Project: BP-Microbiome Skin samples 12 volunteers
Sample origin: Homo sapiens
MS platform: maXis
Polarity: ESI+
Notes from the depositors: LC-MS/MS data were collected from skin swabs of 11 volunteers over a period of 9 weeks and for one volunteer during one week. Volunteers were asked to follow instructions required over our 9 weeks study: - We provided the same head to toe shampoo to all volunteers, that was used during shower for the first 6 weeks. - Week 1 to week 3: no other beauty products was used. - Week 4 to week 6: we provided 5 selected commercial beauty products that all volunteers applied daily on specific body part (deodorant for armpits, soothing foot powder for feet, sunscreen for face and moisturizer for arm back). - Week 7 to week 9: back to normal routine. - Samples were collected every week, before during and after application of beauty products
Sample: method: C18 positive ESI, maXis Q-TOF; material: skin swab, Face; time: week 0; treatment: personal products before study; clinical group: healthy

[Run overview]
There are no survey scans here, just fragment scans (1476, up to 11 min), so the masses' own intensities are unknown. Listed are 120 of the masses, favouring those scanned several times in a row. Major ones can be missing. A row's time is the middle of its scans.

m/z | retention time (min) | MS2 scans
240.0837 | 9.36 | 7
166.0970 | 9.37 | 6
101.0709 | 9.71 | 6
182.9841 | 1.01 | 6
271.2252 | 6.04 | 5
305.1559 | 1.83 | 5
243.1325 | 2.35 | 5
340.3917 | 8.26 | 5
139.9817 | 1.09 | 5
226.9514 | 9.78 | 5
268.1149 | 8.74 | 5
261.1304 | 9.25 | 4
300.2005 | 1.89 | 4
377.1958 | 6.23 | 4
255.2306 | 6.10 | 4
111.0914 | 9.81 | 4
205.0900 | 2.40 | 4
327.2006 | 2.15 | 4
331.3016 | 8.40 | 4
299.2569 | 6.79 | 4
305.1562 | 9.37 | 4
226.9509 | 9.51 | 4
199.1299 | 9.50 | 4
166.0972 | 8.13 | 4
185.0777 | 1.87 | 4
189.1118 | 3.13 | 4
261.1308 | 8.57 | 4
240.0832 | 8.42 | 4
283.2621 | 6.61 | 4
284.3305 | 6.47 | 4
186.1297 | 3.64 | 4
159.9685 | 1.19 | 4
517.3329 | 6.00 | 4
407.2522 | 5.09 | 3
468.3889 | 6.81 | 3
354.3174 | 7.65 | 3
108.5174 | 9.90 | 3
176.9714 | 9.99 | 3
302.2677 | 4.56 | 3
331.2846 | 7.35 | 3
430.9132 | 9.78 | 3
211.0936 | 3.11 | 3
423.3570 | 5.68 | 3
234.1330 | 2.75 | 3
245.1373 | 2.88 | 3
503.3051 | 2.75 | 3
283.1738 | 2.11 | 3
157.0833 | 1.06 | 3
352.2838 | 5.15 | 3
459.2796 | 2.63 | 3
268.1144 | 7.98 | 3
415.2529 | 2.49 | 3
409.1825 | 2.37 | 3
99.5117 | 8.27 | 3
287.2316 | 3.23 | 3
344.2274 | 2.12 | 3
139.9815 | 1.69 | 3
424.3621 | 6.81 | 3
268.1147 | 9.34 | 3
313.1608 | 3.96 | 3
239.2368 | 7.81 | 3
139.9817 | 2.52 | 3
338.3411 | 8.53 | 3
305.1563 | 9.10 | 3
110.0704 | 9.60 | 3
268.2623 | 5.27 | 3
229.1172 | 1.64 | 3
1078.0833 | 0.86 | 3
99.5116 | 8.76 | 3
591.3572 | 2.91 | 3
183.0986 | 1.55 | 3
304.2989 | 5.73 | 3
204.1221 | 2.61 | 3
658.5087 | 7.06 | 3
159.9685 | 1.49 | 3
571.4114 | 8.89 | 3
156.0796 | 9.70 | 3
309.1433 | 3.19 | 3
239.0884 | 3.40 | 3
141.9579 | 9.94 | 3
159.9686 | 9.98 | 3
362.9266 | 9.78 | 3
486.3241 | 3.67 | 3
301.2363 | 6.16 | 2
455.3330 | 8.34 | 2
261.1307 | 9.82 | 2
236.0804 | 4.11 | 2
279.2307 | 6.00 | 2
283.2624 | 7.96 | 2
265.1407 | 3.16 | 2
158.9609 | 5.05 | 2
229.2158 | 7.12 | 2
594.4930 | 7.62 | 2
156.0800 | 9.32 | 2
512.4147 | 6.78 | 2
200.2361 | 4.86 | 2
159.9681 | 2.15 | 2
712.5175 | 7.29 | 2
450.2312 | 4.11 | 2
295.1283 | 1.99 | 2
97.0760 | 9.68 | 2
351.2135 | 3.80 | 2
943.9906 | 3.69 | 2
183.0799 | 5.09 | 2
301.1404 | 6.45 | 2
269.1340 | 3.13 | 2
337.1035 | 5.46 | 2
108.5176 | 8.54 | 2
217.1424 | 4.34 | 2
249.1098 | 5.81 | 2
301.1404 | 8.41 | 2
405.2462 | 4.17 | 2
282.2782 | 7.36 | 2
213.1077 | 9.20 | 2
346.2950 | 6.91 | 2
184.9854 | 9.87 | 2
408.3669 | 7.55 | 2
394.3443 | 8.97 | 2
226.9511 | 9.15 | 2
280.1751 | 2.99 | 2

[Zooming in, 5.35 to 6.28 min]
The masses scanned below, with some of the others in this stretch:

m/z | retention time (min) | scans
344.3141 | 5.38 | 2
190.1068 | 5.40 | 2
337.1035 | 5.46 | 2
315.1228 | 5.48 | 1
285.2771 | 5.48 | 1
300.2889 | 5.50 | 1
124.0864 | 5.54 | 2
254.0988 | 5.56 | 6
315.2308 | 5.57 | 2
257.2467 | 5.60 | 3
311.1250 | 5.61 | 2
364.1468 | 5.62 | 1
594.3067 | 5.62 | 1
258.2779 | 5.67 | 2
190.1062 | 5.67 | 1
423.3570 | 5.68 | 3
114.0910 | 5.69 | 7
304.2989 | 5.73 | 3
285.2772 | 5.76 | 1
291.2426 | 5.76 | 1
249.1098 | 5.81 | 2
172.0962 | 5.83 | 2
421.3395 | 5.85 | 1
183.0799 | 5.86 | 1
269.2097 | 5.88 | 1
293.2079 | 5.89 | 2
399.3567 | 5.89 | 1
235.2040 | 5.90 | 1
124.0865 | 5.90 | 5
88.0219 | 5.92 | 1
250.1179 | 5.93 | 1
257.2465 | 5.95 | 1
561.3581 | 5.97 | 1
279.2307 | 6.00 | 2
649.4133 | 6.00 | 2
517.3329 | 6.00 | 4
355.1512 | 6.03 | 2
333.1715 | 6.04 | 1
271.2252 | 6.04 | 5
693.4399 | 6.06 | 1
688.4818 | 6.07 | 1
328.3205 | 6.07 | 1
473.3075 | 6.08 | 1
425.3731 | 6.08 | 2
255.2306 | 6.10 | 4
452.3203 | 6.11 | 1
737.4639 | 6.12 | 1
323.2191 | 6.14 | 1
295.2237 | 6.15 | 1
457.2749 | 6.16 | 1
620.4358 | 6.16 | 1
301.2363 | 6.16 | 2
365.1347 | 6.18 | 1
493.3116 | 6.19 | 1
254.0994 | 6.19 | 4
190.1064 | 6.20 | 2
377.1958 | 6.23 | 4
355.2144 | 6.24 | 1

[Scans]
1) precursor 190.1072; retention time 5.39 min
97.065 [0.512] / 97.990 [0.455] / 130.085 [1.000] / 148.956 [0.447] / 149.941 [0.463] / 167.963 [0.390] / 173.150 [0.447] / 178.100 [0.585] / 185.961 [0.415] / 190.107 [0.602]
Losses from the precursor: C2H4O2 to 130.085. Tentative composition C8H16NO4+. Some main peaks are unassigned, so the spectrum may be mixed.

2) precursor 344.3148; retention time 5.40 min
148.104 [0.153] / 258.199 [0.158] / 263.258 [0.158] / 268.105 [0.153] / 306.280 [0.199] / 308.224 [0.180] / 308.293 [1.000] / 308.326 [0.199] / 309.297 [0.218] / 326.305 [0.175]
Losses from the precursor: H2O to 326.305, 2 H2O to 308.293. Tentative composition C20H42NO3+. Some main peaks are unassigned, so the spectrum may be mixed.

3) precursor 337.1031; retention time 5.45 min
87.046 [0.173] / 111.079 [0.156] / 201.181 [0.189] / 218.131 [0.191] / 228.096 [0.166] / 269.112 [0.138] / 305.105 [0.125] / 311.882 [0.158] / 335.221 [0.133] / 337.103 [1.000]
Tentative composition C18H18NaO5+. This ion alone may not settle the call.

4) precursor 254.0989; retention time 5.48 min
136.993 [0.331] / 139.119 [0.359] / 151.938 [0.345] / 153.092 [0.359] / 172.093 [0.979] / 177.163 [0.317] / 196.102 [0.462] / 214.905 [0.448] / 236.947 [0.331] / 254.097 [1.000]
Tentative composition C10H17NNaO5+. This ion alone may not settle the call. Some main peaks are unassigned, so the spectrum may be mixed.

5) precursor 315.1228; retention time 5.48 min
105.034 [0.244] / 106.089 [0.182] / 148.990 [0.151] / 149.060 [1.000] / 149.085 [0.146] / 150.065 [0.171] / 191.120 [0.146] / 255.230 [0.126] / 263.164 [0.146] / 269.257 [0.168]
Likely Diethylene glycol dibenzoate, O=C(OCCOCCOC(=O)c1ccccc1)c1ccccc1 (C18H18O5, [M+H]+).

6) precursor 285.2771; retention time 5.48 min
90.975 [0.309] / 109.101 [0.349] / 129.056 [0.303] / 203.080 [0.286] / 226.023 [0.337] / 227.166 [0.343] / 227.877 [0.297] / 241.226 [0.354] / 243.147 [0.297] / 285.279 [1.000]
Tentative composition C18H37O2+. A better scan would help confirm this. Some main peaks are unassigned, so the spectrum may be mixed.

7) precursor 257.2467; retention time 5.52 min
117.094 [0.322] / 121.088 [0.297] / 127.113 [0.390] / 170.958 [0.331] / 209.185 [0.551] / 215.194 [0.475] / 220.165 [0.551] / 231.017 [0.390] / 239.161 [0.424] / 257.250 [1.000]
Tentative composition C16H33O2+. A better scan would help confirm this. Some main peaks are unassigned, so the spectrum may be mixed.

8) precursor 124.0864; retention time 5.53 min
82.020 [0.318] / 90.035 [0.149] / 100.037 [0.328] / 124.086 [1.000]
Tentative composition C6H10N3+. A better scan would help confirm this.

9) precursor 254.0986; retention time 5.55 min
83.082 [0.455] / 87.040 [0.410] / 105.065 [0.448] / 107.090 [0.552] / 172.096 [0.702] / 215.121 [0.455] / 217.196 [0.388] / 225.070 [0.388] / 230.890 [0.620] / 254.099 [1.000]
Tentative composition C10H17NNaO5+. This ion alone may not settle the call. Some main peaks are unassigned, so the spectrum may be mixed.

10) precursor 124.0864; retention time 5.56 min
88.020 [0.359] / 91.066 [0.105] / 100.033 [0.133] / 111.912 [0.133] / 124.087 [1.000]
Tentative composition C6H10N3+. A better scan would help confirm this.

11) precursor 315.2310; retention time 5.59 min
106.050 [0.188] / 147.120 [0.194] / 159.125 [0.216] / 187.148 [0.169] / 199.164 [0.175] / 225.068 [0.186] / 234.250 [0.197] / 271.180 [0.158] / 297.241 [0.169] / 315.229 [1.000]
Tentative composition C21H31O2+. A better scan would help confirm this. Some main peaks are unassigned, so the spectrum may be mixed.

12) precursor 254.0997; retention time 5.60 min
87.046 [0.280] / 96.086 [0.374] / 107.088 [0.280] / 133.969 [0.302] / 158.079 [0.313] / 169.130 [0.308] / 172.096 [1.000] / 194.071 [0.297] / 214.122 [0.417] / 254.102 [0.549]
Ion formula C10H17NNaO5+; adduct and structure open. This ion alone may not settle the call. Some main peaks are unassigned, so the spectrum may be mixed.

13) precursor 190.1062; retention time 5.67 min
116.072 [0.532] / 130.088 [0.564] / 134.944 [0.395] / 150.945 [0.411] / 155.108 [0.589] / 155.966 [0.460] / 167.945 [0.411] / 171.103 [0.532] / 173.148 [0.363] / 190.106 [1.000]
Ion formula C8H16NO4+; adduct and structure open. A better scan would help confirm this. Some main peaks are unassigned, so the spectrum may be mixed.

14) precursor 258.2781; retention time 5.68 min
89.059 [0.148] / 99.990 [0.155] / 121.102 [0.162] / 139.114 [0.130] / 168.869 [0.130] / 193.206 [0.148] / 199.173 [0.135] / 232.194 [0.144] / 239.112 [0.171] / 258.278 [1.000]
Ion formula C16H36NO+; adduct and structure open. A better scan would help confirm this. Some main peaks are unassigned, so the spectrum may be mixed.

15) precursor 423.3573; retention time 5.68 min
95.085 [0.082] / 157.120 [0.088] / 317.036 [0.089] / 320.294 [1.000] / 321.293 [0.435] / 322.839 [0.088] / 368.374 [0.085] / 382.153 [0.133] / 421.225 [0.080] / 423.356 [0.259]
Tentative composition C25H47N2O3+. A better scan would help confirm this.
Chance of each structure: CCCCCCC(O)CC=CCCCCCCCC(=O)NCCC[N+](C)(C)CC(=O)[O-] as [M+H-H2O]+, p=0.24 | CCCCCC=CCC=CCCCCCCCC(=O)NCCC[N+](C)(C)CC(=O)[O-] as [M+H]+, p=0.12 | other, p=0.64

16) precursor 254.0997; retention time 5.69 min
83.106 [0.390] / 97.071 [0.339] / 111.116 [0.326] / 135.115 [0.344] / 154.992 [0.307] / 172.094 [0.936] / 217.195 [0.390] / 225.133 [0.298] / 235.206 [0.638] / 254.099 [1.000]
Ion formula C10H17NNaO5+; adduct and structure open. This ion alone may not settle the call. Some main peaks are unassigned, so the spectrum may be mixed.

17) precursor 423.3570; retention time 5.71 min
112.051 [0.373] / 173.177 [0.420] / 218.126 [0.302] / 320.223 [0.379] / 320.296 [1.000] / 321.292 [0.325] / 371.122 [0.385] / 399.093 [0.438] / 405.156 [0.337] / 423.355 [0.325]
Ion formula C25H47N2O3+; adduct and structure open. A better scan would help confirm this. Some main peaks are unassigned, so the spectrum may be mixed.

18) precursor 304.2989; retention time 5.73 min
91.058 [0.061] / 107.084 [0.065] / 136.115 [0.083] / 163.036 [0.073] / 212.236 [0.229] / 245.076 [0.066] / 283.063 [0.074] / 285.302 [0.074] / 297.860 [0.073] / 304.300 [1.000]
Ion formula C21H38N+; adduct and structure open.

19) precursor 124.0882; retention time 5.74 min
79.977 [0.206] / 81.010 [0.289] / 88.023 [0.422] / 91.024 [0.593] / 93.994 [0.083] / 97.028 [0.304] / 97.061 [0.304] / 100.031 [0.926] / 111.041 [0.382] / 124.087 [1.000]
Tentative composition C6H10N3+. A better scan would help confirm this. Some main peaks are unassigned, so the spectrum may be mixed.

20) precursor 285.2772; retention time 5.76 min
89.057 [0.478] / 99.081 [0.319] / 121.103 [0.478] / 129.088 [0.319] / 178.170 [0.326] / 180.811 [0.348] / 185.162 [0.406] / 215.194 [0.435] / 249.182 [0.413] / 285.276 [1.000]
Tentative composition C18H37O2+. A better scan would help confirm this. Some main peaks are unassigned, so the spectrum may be mixed.

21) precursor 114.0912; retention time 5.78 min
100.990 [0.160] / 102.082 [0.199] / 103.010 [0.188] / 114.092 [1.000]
Tentative composition C6H12NO+.

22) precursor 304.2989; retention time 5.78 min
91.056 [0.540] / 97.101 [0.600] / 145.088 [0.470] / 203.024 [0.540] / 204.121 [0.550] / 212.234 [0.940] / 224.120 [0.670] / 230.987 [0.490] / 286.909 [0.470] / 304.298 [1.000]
Tentative composition C21H38N+. Some main peaks are unassigned, so the spectrum may be mixed.

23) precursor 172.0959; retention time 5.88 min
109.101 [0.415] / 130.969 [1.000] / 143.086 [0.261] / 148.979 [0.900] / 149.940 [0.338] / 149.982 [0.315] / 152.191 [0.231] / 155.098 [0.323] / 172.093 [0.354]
Tentative composition C8H14NO3+. A better scan would help confirm this. Some main peaks are unassigned, so the spectrum may be mixed.

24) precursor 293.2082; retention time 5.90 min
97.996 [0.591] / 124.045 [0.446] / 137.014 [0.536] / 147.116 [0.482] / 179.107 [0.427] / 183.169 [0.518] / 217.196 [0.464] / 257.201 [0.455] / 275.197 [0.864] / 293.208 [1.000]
Losses from the precursor: H2O to 275.197. Tentative composition C16H30NaO3+. This ion alone may not settle the call.

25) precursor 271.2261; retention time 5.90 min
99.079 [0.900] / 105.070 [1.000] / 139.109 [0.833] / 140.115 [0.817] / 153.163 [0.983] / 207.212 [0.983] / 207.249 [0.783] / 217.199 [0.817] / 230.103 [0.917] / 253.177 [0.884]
Tentative composition C16H31O3+. This ion alone may not settle the call. Some main peaks are unassigned, so the spectrum may be mixed.

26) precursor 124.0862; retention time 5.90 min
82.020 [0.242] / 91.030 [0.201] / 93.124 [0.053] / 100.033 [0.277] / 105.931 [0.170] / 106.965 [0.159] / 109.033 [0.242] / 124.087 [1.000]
Ion formula C6H10N3+; adduct and structure open. A better scan would help confirm this. Some main peaks are unassigned, so the spectrum may be mixed.

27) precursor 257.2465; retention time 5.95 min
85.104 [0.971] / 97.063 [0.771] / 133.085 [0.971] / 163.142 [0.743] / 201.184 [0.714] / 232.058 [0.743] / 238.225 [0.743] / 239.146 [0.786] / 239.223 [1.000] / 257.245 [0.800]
Losses from the precursor: C4H8 to 201.184. Tentative composition C16H33O2+. A better scan would help confirm this. Some main peaks are unassigned, so the spectrum may be mixed.

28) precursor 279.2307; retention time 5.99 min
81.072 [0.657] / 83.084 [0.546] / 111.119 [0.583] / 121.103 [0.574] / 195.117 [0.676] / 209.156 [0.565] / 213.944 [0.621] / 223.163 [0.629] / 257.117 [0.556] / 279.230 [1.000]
Ion formula C18H31O2+; adduct and structure open. A better scan would help confirm this. Some main peaks are unassigned, so the spectrum may be mixed.

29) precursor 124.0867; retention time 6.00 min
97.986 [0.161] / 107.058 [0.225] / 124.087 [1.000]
Ion formula C6H10N3+; adduct and structure open. A better scan would help confirm this.

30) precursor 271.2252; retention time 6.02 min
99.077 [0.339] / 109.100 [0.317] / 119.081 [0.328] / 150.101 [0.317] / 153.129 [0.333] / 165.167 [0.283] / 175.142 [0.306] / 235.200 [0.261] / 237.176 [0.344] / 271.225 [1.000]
Tentative composition C16H31O3+. A better scan would help confirm this. Some main peaks are unassigned, so the spectrum may be mixed.

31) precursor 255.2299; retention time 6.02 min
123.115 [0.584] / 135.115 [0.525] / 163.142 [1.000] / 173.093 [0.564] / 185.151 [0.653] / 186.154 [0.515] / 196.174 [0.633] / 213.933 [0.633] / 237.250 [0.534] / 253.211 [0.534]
Ion formula C16H31O2+; adduct and structure open. A better scan would help confirm this. Some main peaks are unassigned, so the spectrum may be mixed.

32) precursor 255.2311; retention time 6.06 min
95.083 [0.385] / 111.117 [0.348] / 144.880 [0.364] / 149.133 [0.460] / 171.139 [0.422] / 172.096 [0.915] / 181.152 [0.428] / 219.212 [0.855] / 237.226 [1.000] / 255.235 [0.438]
Tentative composition C16H31O2+. Some main peaks are unassigned, so the spectrum may be mixed.

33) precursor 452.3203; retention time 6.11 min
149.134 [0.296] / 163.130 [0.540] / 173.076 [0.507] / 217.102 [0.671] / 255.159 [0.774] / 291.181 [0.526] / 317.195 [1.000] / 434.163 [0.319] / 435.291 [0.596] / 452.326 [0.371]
Losses from the precursor: NH3 to 435.291. Tentative composition C22H46NO8+. A better scan would help confirm this. Some main peaks are unassigned, so the spectrum may be mixed.

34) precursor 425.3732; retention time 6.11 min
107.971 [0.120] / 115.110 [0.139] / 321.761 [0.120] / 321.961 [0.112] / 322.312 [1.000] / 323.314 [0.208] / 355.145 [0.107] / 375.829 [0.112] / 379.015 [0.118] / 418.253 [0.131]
Tentative composition C25H49N2O3+. Some main peaks are unassigned, so the spectrum may be mixed.

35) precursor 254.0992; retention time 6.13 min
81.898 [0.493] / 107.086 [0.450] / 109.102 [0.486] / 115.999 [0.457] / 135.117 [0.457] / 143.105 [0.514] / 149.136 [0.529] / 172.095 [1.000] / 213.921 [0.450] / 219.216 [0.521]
Fragments with one fitting formula: 109.102 C8H13+.

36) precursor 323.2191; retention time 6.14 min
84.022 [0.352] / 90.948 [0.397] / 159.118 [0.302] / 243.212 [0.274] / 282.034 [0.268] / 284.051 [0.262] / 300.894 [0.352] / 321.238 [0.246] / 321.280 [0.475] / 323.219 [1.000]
Tentative composition C17H32NaO4+. This ion alone may not settle the call. Some main peaks are unassigned, so the spectrum may be mixed.

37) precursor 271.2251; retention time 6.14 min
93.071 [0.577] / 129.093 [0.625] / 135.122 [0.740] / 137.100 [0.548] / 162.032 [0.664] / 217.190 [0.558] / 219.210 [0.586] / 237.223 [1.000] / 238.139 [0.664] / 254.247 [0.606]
No annotation.

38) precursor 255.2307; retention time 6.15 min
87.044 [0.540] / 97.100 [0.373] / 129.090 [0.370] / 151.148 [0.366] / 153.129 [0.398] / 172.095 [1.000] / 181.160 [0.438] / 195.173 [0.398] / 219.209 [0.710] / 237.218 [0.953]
Losses from the precursor: H2O to 237.218, 2 H2O to 219.209. Tentative composition C16H31O2+.

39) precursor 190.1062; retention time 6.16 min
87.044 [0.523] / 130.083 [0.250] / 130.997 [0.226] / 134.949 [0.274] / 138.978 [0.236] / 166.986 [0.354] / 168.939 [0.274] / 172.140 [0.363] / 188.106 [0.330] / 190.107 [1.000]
Tentative composition C8H16NO4+. A better scan would help confirm this. Some main peaks are unassigned, so the spectrum may be mixed.

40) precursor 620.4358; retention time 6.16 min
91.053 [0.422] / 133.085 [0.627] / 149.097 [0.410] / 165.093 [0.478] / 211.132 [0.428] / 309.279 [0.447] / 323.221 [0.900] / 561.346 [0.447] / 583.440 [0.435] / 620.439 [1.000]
Ion formula C30H63NNaO10+; adduct and structure open. This ion alone may not settle the call.

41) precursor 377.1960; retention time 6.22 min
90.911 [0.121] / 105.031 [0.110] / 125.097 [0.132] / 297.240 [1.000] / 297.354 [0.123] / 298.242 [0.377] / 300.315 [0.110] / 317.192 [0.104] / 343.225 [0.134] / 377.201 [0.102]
Tentative composition C21H29O6+. This ion alone may not settle the call. Some main peaks are unassigned, so the spectrum may be mixed.

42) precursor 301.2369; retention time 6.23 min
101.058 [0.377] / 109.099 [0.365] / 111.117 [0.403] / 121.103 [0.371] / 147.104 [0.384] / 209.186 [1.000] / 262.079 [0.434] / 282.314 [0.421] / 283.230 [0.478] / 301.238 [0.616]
Tentative composition C17H33O4+. Some main peaks are unassigned, so the spectrum may be mixed.

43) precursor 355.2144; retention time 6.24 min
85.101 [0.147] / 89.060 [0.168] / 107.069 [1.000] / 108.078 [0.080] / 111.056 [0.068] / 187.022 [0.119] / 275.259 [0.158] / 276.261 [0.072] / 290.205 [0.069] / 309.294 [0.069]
Losses from the precursor: SO3 to 275.259. Likely 2-(2-dodecoxyethoxy)ethyl hydrogen sulfate, CCCCCCCCCCCCOCCOCCOS(=O)(=O)O or a close isomer (C16H34O6S, [M+H]+). A better scan would help confirm this.

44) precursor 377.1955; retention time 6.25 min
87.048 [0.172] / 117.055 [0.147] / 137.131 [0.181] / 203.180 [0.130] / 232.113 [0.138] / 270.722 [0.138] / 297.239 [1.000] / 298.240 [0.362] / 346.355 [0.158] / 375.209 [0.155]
Appears at about the same time as scan 43, and together they fit one molecule, C16H34O6S, as [M+H]+ there and [M+Na]+ here. Without that clue: Tentative composition C21H29O6+. This ion alone may not settle the call. Some main peaks are unassigned, so the spectrum may be mixed.

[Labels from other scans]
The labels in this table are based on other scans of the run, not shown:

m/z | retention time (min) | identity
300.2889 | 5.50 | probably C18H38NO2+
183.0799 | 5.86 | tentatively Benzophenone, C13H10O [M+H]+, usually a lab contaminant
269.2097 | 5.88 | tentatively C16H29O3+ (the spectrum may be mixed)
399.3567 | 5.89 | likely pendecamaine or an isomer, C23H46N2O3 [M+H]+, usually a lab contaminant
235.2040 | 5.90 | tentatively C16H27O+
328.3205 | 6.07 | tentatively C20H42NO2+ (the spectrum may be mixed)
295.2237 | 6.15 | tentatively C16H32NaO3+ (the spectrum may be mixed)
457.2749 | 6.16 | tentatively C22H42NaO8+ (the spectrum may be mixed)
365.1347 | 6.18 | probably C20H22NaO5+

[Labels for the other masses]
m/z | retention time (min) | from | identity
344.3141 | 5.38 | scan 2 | tentatively C20H42NO3+ (the spectrum may be mixed)
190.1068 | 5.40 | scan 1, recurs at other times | tentatively C8H16NO4+ (the spectrum may be mixed) (perhaps background, or a peak's tail)
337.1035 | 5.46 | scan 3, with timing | probably [M+Na]+ of the molecule that gives 315.1228 (likely Diethylene glycol dibenzoate), usually a lab contaminant
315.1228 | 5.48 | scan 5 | likely Diethylene glycol dibenzoate, C18H18O5 [M+H]+, usually a lab contaminant
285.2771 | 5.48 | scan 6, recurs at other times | tentatively C18H37O2+ (the spectrum may be mixed) (perhaps background, or a peak's tail)
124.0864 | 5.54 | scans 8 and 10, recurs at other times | tentatively C6H10N3+ (perhaps background, or a peak's tail)
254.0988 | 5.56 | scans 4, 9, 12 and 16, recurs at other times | tentatively C10H17NNaO5+ (the spectrum may be mixed) (perhaps background, or a peak's tail)
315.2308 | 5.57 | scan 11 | tentatively C21H31O2+ (the spectrum may be mixed)
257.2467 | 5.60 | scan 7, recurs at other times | tentatively C16H33O2+ (the spectrum may be mixed) (perhaps background, or a peak's tail)
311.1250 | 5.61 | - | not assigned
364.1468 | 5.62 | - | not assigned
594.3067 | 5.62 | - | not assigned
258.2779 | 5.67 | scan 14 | probably C16H36NO+ (the spectrum may be mixed)
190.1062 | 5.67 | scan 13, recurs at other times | probably C8H16NO4+ (the spectrum may be mixed) (perhaps background, or a peak's tail)
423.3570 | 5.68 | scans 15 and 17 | tentatively C25H47N2O3+
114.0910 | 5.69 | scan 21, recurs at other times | tentatively C6H12NO+ (perhaps background, or a peak's tail)
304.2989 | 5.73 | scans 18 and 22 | probably C21H38N+
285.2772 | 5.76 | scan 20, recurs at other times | tentatively C18H37O2+ (the spectrum may be mixed) (perhaps background, or a peak's tail)
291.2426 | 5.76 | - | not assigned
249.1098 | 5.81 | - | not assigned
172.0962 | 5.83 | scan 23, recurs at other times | tentatively C8H14NO3+ (the spectrum may be mixed) (perhaps background, or a peak's tail)
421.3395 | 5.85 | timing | probably [M+Na]+ of the molecule that gives 399.3567 (likely pendecamaine or an isomer), usually a lab contaminant
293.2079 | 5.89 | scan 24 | tentatively C16H30NaO3+
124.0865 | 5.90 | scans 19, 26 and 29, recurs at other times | tentatively C6H10N3+ (the spectrum may be mixed) (perhaps background, or a peak's tail)
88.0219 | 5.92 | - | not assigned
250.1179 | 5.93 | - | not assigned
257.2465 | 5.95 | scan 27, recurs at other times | tentatively C16H33O2+ (the spectrum may be mixed) (perhaps background, or a peak's tail)
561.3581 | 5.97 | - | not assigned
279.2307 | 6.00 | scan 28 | probably C18H31O2+ (the spectrum may be mixed)
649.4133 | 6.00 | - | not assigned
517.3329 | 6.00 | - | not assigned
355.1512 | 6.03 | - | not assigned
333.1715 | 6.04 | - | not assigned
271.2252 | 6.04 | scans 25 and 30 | tentatively C16H31O3+ (the spectrum may be mixed)
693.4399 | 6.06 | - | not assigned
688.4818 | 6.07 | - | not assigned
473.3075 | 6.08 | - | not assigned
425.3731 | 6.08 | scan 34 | tentatively C25H49N2O3+ (the spectrum may be mixed)
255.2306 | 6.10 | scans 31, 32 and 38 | probably C16H31O2+ (the spectrum may be mixed)
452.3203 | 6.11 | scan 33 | tentatively C22H46NO8+ (the spectrum may be mixed)
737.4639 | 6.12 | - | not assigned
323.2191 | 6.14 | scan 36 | tentatively C17H32NaO4+ (the spectrum may be mixed)
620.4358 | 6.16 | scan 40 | probably C30H63NNaO10+
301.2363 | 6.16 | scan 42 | tentatively C17H33O4+ (the spectrum may be mixed)
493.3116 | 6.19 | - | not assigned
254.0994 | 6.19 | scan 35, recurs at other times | not assigned (perhaps background, or a peak's tail)
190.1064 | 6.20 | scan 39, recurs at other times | tentatively C8H16NO4+ (the spectrum may be mixed) (perhaps background, or a peak's tail)
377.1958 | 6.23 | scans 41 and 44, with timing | tentatively C21H29O6+ (the spectrum may be mixed), though it may just be [M+Na]+ of the molecule that gives 355.2144 (likely 2-(2-dodecoxyethoxy)ethyl hydrogen sulfate or an isomer), usually a lab contaminant
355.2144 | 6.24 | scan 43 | likely 2-(2-dodecoxyethoxy)ethyl hydrogen sulfate or an isomer, C16H34O6S [M+H]+, usually a lab contaminant

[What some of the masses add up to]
- At 5.48 min, 2 masses probably come from one molecule, likely Diethylene glycol dibenzoate (C18H18O5), usually a lab contaminant: 315.1228 [M+H]+ and 337.1035 [M+Na]+.
- At 5.89 min, 2 masses probably come from one molecule, likely pendecamaine or an isomer (C23H46N2O3), usually a lab contaminant: 399.3567 [M+H]+ and 421.3395 [M+Na]+.